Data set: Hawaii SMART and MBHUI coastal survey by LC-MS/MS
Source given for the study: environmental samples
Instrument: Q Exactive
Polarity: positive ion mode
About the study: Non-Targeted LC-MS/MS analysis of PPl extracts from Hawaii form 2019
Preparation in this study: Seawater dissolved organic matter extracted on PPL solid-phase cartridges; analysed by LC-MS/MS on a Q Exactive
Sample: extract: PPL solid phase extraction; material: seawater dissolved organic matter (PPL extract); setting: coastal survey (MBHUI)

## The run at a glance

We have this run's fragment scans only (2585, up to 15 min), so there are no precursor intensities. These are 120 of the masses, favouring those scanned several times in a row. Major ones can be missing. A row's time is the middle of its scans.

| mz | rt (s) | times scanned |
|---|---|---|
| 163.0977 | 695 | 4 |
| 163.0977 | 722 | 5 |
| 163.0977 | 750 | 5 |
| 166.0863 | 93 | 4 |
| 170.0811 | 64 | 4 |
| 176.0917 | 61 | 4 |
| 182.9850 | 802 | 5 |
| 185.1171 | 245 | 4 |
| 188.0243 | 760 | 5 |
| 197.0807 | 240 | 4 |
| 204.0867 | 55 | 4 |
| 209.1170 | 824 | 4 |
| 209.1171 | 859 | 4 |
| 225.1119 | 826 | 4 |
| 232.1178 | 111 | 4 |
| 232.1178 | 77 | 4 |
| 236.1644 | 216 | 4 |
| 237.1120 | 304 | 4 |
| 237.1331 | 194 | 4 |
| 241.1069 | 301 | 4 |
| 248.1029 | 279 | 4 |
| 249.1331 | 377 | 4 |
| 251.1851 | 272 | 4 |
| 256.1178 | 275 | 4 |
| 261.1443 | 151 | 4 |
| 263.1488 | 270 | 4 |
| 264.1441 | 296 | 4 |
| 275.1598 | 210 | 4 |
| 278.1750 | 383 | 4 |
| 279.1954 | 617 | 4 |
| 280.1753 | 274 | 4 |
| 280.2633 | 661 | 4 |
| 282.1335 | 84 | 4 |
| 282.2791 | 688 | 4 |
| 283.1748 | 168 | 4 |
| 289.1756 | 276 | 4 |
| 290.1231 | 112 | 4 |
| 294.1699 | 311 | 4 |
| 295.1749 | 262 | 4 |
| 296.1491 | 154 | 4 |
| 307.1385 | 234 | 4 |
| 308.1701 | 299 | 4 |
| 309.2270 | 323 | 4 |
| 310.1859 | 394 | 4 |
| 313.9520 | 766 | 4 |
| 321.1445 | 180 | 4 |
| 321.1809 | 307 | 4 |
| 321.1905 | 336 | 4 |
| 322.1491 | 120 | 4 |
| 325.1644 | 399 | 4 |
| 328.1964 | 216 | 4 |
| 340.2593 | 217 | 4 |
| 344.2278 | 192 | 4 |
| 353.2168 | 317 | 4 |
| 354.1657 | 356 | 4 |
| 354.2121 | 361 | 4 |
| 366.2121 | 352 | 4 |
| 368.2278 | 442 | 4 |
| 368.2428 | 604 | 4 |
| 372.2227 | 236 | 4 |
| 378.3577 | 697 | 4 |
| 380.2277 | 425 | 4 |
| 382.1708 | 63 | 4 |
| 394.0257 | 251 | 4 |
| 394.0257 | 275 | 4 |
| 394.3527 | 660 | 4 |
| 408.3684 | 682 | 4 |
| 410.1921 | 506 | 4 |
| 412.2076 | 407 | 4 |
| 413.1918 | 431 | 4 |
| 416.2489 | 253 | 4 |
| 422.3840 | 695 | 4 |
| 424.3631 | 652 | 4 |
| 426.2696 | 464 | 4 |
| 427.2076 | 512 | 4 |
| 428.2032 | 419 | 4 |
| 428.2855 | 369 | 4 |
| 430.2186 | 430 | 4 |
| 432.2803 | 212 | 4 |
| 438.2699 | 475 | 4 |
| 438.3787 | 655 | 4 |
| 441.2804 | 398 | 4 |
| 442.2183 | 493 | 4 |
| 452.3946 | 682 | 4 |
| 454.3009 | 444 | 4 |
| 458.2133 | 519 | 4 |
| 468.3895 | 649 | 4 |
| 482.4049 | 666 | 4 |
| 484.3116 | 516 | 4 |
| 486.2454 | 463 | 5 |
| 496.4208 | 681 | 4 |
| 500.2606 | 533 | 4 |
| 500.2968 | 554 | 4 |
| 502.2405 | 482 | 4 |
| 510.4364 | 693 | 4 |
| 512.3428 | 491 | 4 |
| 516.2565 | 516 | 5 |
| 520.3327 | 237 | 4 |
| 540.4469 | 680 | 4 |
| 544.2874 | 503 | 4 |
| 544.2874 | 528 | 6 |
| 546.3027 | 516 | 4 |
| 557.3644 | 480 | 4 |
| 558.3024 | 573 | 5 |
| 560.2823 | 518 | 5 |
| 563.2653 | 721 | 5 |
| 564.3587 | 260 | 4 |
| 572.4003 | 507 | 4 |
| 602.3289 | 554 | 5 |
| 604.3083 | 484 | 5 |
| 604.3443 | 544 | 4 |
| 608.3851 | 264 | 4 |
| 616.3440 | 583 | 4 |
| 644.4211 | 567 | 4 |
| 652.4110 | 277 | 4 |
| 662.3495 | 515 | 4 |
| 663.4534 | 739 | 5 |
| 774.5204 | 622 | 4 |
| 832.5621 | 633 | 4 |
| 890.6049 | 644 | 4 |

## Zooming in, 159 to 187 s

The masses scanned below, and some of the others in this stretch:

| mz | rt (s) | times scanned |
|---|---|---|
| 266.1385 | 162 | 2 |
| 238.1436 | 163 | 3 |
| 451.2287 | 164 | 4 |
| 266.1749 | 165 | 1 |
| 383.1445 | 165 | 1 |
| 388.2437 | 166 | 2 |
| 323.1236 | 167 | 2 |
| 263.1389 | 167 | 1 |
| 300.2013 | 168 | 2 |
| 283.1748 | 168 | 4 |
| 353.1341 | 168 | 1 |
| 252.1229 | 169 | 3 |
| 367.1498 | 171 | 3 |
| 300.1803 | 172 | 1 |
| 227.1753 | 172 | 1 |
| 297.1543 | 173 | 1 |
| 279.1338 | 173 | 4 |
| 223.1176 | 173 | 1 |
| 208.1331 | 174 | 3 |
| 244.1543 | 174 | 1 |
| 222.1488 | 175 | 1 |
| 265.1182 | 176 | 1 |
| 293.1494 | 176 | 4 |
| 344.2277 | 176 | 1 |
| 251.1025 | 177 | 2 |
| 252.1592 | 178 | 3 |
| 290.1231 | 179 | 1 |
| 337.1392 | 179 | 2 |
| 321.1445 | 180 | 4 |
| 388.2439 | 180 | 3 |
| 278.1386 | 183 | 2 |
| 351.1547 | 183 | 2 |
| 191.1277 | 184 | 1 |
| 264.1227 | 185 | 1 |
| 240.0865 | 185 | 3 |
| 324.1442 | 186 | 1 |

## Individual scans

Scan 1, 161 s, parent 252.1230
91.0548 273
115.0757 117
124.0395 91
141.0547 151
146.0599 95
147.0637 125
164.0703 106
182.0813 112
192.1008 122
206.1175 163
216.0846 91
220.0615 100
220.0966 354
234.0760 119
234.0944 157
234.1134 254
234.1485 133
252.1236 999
Likely formula C13H17NO4 ([M+H]+, ion C13H18NO4+). Estimated probability 0.95.
Annotated peaks: 91.0548 = C7H7+; 115.0757 = C6H11O2+; 124.0395 = C6H6NO2+; 141.0547 = C7H9O3+; 146.0599 = C9H8NO+; 164.0703 = C9H10NO2+ loss of C4H8O2; 182.0813 = C9H12NO3+ loss of C4H6O; 206.1175 = C12H16NO2+ loss of CH2O2; 220.0966 = C12H14NO3+ loss of CH4O; 234.1134 = C13H16NO3+ loss of H2O; 252.1236 = C13H18NO4+ precursor

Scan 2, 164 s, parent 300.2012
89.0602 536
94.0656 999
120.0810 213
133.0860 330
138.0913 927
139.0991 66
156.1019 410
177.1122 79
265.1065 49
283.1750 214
Ion formula probably C12H30NO7+. This ion alone may not settle the call. Estimated probability 0.72.
Annotated peaks: 89.0602 = C4H9O2+; 133.0860 = C6H13O3+; 156.1019 = C8H14NO2+

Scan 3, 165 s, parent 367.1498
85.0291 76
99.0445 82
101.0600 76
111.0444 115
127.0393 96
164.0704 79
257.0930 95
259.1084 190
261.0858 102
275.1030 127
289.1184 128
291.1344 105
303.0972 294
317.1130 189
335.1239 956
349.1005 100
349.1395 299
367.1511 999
Likely formula C17H22N2O7 ([M+H]+, ion C17H23N2O7+). Estimated probability 0.92.
Annotated peaks: 85.0291 = C4H5O2+; 99.0445 = C5H7O2+; 101.0600 = C5H9O2+; 111.0444 = C6H7O2+; 127.0393 = C6H7O3+; 164.0704 = C9H10NO2+; 257.0930 = C14H13N2O3+; 259.1084 = C14H15N2O3+; 261.0858 = C10H15NO7+•; 275.1030 = C14H15N2O4+ loss of C3H8O3; 289.1184 = C15H17N2O4+ loss of C2H6O3; 291.1344 = C15H19N2O4+ loss of C2H4O3; 335.1239 = C16H19N2O6+ loss of CH4O; 349.1395 = C17H21N2O6+ loss of H2O; 367.1511 = C17H23N2O7+ precursor

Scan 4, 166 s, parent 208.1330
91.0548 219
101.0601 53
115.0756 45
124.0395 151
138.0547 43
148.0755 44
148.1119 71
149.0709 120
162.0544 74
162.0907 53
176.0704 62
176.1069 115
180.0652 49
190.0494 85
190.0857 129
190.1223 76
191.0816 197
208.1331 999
Composition C12H18NO2+; not identified further. Estimated probability 0.99.
Annotated peaks: 91.0548 = C7H7+; 101.0601 = C5H9O2+; 115.0756 = C6H11O2+ loss of C6H7N; 124.0395 = C6H6NO2+ loss of C6H12; 138.0547 = C7H8NO2+ loss of C5H10; 148.0755 = C9H10NO+ loss of C3H8O; 148.1119 = C10H14N+ loss of C2H4O2; 176.1069 = C11H14NO+ loss of CH4O; 190.1223 = C12H16NO+ loss of H2O; 208.1331 = C12H18NO2+ precursor

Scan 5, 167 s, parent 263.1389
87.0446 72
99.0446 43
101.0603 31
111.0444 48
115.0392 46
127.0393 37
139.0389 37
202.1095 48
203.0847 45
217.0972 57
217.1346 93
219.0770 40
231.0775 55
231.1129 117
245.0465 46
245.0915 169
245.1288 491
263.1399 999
Composition C14H19N2O3+; not identified further. Estimated probability 0.95.
Annotated peaks: 87.0446 = C4H7O2+; 99.0446 = C5H7O2+; 101.0603 = C5H9O2+; 111.0444 = C6H7O2+; 115.0392 = C5H7O3+; 127.0393 = C6H7O3+; 139.0389 = C7H7O3+; 217.0972 = C12H13N2O2+ loss of C2H6O; 217.1346 = C13H17N2O+ loss of CH2O2; 219.0770 = C11H11N2O3+ loss of C3H8; 231.1129 = C13H15N2O2+ loss of CH4O; 245.1288 = C14H17N2O2+ loss of H2O; 263.1399 = C14H19N2O3+ precursor

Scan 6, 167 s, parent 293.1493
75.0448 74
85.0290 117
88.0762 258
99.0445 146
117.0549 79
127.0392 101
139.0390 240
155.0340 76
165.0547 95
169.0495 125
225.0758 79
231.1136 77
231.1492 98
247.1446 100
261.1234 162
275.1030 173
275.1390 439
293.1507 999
Ion formula probably C15H21N2O4+. Estimated probability 0.84.
Annotated peaks: 75.0448 = C3H7O2+; 85.0290 = C4H5O2+; 88.0762 = C4H10NO+; 99.0445 = C5H7O2+; 117.0549 = C5H9O3+; 127.0392 = C6H7O3+; 139.0390 = C7H7O3+; 155.0340 = C7H7O4+; 165.0547 = C9H9O3+; 169.0495 = C8H9O4+; 231.1136 = C13H15N2O2+ loss of C2H6O2; 231.1492 = C14H19N2O+ loss of CH2O3; 247.1446 = C14H19N2O2+ loss of CH2O2; 261.1234 = C14H17N2O3+ loss of CH4O; 275.1390 = C15H19N2O3+ loss of H2O; 293.1507 = C15H21N2O4+ precursor

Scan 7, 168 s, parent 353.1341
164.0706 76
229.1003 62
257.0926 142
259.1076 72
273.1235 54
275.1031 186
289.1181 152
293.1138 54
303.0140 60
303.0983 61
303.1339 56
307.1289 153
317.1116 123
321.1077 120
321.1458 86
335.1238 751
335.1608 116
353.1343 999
Likely formula C16H20N2O7 ([M+H]+, ion C16H21N2O7+).

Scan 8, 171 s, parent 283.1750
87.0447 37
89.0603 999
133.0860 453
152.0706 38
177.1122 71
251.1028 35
[M+H]+ of C12H26O7. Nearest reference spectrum Hexaethylene glycol, C(COCCOCCOCCO)OCCOCCO; the fit is partial, so an isomer is as likely. Belongs to Organic oxygen compounds / Organooxygen compounds.
Annotated peaks: 87.0447 = C4H7O2+; 89.0603 = C4H9O2+; 133.0860 = C6H13O3+; 177.1122 = C8H17O4+

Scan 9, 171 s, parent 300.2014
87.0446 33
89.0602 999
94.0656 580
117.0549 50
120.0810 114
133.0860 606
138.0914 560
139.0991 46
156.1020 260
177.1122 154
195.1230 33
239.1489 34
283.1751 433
Comes out with scan 8, and the two masses fit one molecule, C12H26O7, as [M+H]+ there and [M+NH4]+ here. The ion is then C12H30NO7+.
Annotated peaks: 89.0602 = C4H9O2+; 117.0549 = C5H9O3+; 133.0860 = C6H13O3+; 156.1020 = C8H14NO2+; 283.1751 = C12H27O7+ loss of NH3

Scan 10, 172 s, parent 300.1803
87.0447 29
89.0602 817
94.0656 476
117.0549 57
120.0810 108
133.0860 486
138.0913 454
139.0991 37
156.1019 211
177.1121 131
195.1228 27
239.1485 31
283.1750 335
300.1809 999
Composition C15H26NO5+; not identified further. Estimated probability 1.00.
Annotated peaks: 89.0602 = C4H9O2+; 94.0656 = C6H8N+; 117.0549 = C5H9O3+; 120.0810 = C8H10N+; 133.0860 = C6H13O3+; 138.0913 = C8H12NO+; 156.1019 = C8H14NO2+; 177.1121 = C8H17O4+; 300.1809 = C15H26NO5+ precursor

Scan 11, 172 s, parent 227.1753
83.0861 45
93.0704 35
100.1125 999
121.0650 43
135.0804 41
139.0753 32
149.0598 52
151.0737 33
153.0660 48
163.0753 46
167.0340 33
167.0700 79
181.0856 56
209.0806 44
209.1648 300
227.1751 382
Composition C12H23N2O2+; not identified further. Estimated probability 0.90.
Annotated peaks: 83.0861 = C6H11+; 100.1125 = C6H14N+; 121.0650 = C8H9O+; 135.0804 = C9H11O+; 209.1648 = C12H21N2O+ loss of H2O; 227.1751 = C12H23N2O2+ precursor

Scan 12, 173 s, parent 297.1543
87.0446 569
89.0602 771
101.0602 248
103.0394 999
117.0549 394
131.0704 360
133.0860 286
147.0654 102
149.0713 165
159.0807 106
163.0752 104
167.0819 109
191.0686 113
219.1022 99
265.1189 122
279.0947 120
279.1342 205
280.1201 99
Tentative formulas, best first: C12H25O8+ 0.80. If right, neutral C12H24O8, [M+H]+. Under C12H25O8+: fragments: 163.0752 C10H11O2+, 159.0807 C11H11O+, 147.0654 C6H11O4+, 133.0860 C6H13O3+, 131.0704 C6H11O3+, 117.0549 C5H9O3+, 103.0394 C4H7O3+, 101.0602 C5H9O2+, 89.0602 C4H9O2+, 87.0446 C4H7O2+. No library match.

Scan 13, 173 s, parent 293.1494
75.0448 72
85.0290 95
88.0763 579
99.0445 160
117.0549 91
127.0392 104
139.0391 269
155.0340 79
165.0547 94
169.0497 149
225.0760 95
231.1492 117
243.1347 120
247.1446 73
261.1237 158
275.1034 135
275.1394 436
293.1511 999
Ion formula probably C15H21N2O4+. Estimated probability 0.84.
Annotated peaks: 75.0448 = C3H7O2+; 85.0290 = C4H5O2+; 88.0763 = C4H10NO+; 99.0445 = C5H7O2+; 117.0549 = C5H9O3+; 127.0392 = C6H7O3+; 139.0391 = C7H7O3+; 155.0340 = C7H7O4+; 165.0547 = C9H9O3+; 169.0497 = C8H9O4+; 231.1492 = C14H19N2O+ loss of CH2O3; 243.1347 = C11H19N2O4+ loss of C4H2; 247.1446 = C14H19N2O2+ loss of CH2O2; 261.1237 = C14H17N2O3+ loss of CH4O; 275.1394 = C15H19N2O3+ loss of H2O; 293.1511 = C15H21N2O4+ precursor

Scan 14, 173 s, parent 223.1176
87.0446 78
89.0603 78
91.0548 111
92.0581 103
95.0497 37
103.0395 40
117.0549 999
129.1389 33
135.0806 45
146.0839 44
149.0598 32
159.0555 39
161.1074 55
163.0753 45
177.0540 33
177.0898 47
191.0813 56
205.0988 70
Likely formula C9H18O6 ([M+H]+, ion C9H19O6+). Estimated probability 0.94.
Annotated peaks: 87.0446 = C4H7O2+; 89.0603 = C4H9O2+; 91.0548 = C7H7+; 103.0395 = C4H7O3+; 117.0549 = C5H9O3+

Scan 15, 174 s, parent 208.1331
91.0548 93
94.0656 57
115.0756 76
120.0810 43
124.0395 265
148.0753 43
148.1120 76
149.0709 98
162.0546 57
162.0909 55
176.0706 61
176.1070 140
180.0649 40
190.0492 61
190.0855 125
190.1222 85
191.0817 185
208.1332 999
Composition C12H18NO2+; not identified further. Estimated probability 0.99.
Annotated peaks: 91.0548 = C7H7+; 94.0656 = C6H8N+; 115.0756 = C6H11O2+ loss of C6H7N; 120.0810 = C8H10N+ loss of C4H8O2; 124.0395 = C6H6NO2+ loss of C6H12; 148.0753 = C9H10NO+ loss of C3H8O; 148.1120 = C10H14N+ loss of C2H4O2; 162.0909 = C10H12NO+ loss of C2H6O; 176.1070 = C11H14NO+ loss of CH4O; 208.1332 = C12H18NO2+ precursor

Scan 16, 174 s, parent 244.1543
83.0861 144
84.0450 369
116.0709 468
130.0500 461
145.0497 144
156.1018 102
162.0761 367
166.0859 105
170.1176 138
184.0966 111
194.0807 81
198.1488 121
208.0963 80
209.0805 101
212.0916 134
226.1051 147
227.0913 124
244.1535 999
Neutral losses: CH2O2 to 198.1488. Fragments with one fitting formula: 145.0497 C6H9O4+, 130.0500 C5H8NO3+, 116.0709 C5H10NO2+, 84.0450 C4H6NO+, 83.0861 C6H11+. Possible markers: 84.0450 (glutamate or glutamine fragment). No confident formula. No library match.

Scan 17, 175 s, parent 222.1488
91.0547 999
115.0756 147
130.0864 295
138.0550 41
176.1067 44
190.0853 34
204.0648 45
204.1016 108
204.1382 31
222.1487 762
Composition C13H20NO2+; not identified further. Estimated probability 1.00.
Annotated peaks: 91.0547 = C7H7+; 115.0756 = C6H11O2+; 130.0864 = C6H12NO2+ loss of C7H8; 138.0550 = C7H8NO2+ loss of C6H12; 176.1067 = C11H14NO+ loss of C2H6O; 222.1487 = C13H20NO2+ precursor

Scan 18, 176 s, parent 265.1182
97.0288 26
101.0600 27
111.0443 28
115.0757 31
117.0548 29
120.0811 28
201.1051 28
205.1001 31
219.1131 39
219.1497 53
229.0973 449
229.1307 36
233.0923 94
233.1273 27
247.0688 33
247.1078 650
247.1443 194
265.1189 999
Composition C13H17N2O4+; not identified further. Estimated probability 0.99.
Annotated peaks: 97.0288 = C5H5O2+; 101.0600 = C5H9O2+; 111.0443 = C6H7O2+; 115.0757 = C6H11O2+; 117.0548 = C5H9O3+; 120.0811 = C8H10N+; 219.1131 = C12H15N2O2+ loss of CH2O2; 229.0973 = C13H13N2O2+ loss of 2 H2O; 233.0923 = C12H13N2O3+ loss of CH4O; 247.1078 = C13H15N2O3+ loss of H2O; 265.1189 = C13H17N2O4+ precursor

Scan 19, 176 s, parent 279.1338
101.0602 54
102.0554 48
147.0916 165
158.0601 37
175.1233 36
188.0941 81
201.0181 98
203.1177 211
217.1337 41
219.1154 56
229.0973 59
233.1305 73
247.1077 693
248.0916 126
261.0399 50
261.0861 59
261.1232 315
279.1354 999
Composition C14H19N2O4+; not identified further. Estimated probability 0.95.
Annotated peaks: 101.0602 = C5H9O2+; 102.0554 = C4H8NO2+; 147.0916 = C9H11N2+; 158.0601 = C10H8NO+; 175.1233 = C11H15N2+; 188.0941 = C11H12N2O+•; 203.1177 = C12H15N2O+ loss of C2H4O3; 217.1337 = C13H17N2O+ loss of CH2O3; 229.0973 = C13H13N2O2+; 247.1077 = C13H15N2O3+ loss of CH4O; 248.0916 = C13H14NO4+ loss of CH5N; 279.1354 = C14H19N2O4+ precursor

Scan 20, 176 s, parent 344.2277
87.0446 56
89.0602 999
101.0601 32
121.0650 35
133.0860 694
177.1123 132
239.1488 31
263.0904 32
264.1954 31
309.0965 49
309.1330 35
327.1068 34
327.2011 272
C14H30O8, seen as [M+NH4]+; assigned to heptaethylene glycol, OCCOCCOCCOCCOCCOCCOCCO. Estimated probability 0.93. Likely class: Organooxygen compounds.
Annotated peaks: 87.0446 = C4H7O2+; 89.0602 = C4H9O2+ from *CCOCCO; 133.0860 = C6H13O3+ from *CCOCCOCCO; 177.1123 = C8H17O4+ from *CCOCCOCCOCCO
Possible structures for C14H30O8 [M+NH4]+ (probability): heptaethylene glycol, OCCOCCOCCOCCOCCOCCOCCO (93%); none of these (7%)

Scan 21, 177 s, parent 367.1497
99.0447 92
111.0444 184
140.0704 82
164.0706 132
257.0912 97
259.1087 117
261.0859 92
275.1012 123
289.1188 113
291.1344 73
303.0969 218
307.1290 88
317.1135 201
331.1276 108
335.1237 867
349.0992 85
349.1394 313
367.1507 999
Likely formula C17H22N2O7 ([M+H]+, ion C17H23N2O7+).

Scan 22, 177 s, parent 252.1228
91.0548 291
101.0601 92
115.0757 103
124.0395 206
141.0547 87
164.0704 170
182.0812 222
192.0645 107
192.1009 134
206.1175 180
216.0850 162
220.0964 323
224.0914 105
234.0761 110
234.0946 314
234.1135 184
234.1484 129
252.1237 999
Likely formula C13H17NO4 ([M+H]+, ion C13H18NO4+). Estimated probability 0.95.
Annotated peaks: 91.0548 = C7H7+; 101.0601 = C5H9O2+; 115.0757 = C6H11O2+; 124.0395 = C6H6NO2+; 141.0547 = C7H9O3+; 164.0704 = C9H10NO2+ loss of C4H8O2; 182.0812 = C9H12NO3+ loss of C4H6O; 206.1175 = C12H16NO2+ loss of CH2O2; 234.1135 = C13H16NO3+ loss of H2O; 252.1237 = C13H18NO4+ precursor

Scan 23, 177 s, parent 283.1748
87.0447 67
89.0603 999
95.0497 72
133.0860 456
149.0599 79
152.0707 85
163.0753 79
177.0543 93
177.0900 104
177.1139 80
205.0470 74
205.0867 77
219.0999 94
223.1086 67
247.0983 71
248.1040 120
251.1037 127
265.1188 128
Fragments with one fitting formula: 152.0707 C8H10NO2+, 133.0860 C6H13O3+, 95.0497 C6H7O+, 89.0603 C4H9O2+, 87.0447 C4H7O2+. Possible markers: 133.0860 (polyethylene glycol unit), 89.0603 (polyethylene glycol unit). Tentative formulas, best first: C12H27O7+ 0.45. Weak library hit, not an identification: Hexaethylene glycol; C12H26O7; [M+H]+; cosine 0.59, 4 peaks.

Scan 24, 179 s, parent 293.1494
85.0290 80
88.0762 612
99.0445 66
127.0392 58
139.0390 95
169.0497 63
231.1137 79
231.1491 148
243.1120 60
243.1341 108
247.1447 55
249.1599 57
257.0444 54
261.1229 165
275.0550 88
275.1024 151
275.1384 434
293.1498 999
Composition C15H21N2O4+; not identified further. Estimated probability 0.95.
Annotated peaks: 85.0290 = C4H5O2+; 88.0762 = C4H10NO+; 99.0445 = C5H7O2+; 127.0392 = C6H7O3+; 139.0390 = C7H7O3+; 169.0497 = C8H9O4+; 231.1137 = C13H15N2O2+ loss of C2H6O2; 231.1491 = C14H19N2O+ loss of CH2O3; 243.1341 = C11H19N2O4+ loss of C4H2; 247.1447 = C14H19N2O2+ loss of CH2O2; 249.1599 = C14H21N2O2+ loss of CO2; 293.1498 = C15H21N2O4+ precursor

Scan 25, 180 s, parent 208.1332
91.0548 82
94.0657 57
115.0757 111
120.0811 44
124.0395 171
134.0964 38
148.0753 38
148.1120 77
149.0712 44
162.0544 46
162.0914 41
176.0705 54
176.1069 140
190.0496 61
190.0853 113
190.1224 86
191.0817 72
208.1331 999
Composition C12H18NO2+; not identified further. Estimated probability 0.99.
Annotated peaks: 91.0548 = C7H7+; 94.0657 = C6H8N+; 115.0757 = C6H11O2+ loss of C6H7N; 120.0811 = C8H10N+ loss of C4H8O2; 124.0395 = C6H6NO2+ loss of C6H12; 134.0964 = C9H12N+ loss of C3H6O2; 148.0753 = C9H10NO+ loss of C3H8O; 148.1120 = C10H14N+ loss of C2H4O2; 162.0914 = C10H12NO+ loss of C2H6O; 176.1069 = C11H14NO+ loss of CH4O; 190.1224 = C12H16NO+ loss of H2O; 208.1331 = C12H18NO2+ precursor

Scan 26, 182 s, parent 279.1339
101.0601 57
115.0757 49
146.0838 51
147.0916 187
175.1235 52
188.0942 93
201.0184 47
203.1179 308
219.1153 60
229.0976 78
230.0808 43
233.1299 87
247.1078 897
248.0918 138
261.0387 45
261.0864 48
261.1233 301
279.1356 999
Composition C14H19N2O4+; not identified further. Estimated probability 0.95.
Annotated peaks: 101.0601 = C5H9O2+; 115.0757 = C6H11O2+; 147.0916 = C9H11N2+; 175.1235 = C11H15N2+; 188.0942 = C11H12N2O+•; 203.1179 = C12H15N2O+ loss of C2H4O3; 229.0976 = C13H13N2O2+; 233.1299 = C13H17N2O2+ loss of CH2O2; 247.1078 = C13H15N2O3+ loss of CH4O; 248.0918 = C13H14NO4+ loss of CH5N; 261.1233 = C14H17N2O3+ loss of H2O; 279.1356 = C14H19N2O4+ precursor

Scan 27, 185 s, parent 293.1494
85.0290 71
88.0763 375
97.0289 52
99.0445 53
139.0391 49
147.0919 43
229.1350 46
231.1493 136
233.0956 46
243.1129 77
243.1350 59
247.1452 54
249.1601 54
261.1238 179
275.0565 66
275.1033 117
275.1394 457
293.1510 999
Composition C15H21N2O4+; not identified further. Estimated probability 0.94.
Annotated peaks: 85.0290 = C4H5O2+; 88.0763 = C4H10NO+; 97.0289 = C5H5O2+; 99.0445 = C5H7O2+; 139.0391 = C7H7O3+; 147.0919 = C9H11N2+; 229.1350 = C14H17N2O+ loss of CH2O2 + H2O; 231.1493 = C14H19N2O+ loss of CH2O3; 243.1129 = C14H15N2O2+; 243.1350 = C11H19N2O4+ loss of C4H2; 247.1452 = C14H19N2O2+ loss of CH2O2; 249.1601 = C14H21N2O2+ loss of CO2; 261.1238 = C14H17N2O3+ loss of CH4O; 275.1394 = C15H19N2O3+ loss of H2O; 293.1510 = C15H21N2O4+ precursor

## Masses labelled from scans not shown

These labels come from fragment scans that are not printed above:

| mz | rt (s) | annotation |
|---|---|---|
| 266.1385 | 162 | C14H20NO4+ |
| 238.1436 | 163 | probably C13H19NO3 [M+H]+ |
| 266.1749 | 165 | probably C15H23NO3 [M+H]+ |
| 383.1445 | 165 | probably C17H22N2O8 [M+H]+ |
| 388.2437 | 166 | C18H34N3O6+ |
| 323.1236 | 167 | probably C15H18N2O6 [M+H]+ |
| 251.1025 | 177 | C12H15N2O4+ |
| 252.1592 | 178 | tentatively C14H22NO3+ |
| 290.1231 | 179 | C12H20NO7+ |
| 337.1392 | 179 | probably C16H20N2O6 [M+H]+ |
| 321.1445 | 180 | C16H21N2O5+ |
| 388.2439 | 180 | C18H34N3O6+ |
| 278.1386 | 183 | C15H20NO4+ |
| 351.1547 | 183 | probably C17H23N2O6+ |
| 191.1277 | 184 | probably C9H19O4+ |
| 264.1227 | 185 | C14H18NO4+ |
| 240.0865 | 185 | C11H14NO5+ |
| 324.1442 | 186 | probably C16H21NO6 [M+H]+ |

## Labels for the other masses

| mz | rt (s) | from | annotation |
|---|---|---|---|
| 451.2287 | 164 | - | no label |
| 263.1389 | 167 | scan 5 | C14H19N2O3+ |
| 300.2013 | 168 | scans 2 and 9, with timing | probably [M+NH4]+ of the molecule that gives 283.1748 (tentatively Hexaethylene glycol or an isomer), usually a lab contaminant |
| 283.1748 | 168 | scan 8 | tentatively Hexaethylene glycol or an isomer, C12H26O7 [M+H]+, usually a lab contaminant |
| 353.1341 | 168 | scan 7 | probably C16H20N2O7 [M+H]+ |
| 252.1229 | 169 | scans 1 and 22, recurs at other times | probably C13H17NO4 [M+H]+ (perhaps background, or a peak's tail) |
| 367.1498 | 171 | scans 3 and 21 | probably C17H22N2O7 [M+H]+ |
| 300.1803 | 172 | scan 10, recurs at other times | C15H26NO5+ (perhaps background, or a peak's tail) |
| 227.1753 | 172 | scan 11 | C12H23N2O2+ |
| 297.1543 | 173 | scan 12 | no label |
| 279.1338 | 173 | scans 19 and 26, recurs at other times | C14H19N2O4+ (perhaps background, or a peak's tail) |
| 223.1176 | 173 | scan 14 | probably C9H18O6 [M+H]+ |
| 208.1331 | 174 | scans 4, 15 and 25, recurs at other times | C12H18NO2+ (perhaps background, or a peak's tail) |
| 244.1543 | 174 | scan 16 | no label |
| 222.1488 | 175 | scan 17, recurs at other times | C13H20NO2+ (perhaps background, or a peak's tail) |
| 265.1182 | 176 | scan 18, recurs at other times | C13H17N2O4+ (perhaps background, or a peak's tail) |
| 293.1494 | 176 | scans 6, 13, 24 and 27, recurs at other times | tentatively C15H21N2O4+ (perhaps background, or a peak's tail) |
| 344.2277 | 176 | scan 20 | heptaethylene glycol, C14H30O8 [M+NH4]+, usually a lab contaminant |

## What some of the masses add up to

- At 168 s, 2 masses probably come from one molecule, tentatively Hexaethylene glycol or an isomer (C12H26O7), usually a lab contaminant: 283.1748 [M+H]+ and 300.2013 [M+NH4]+.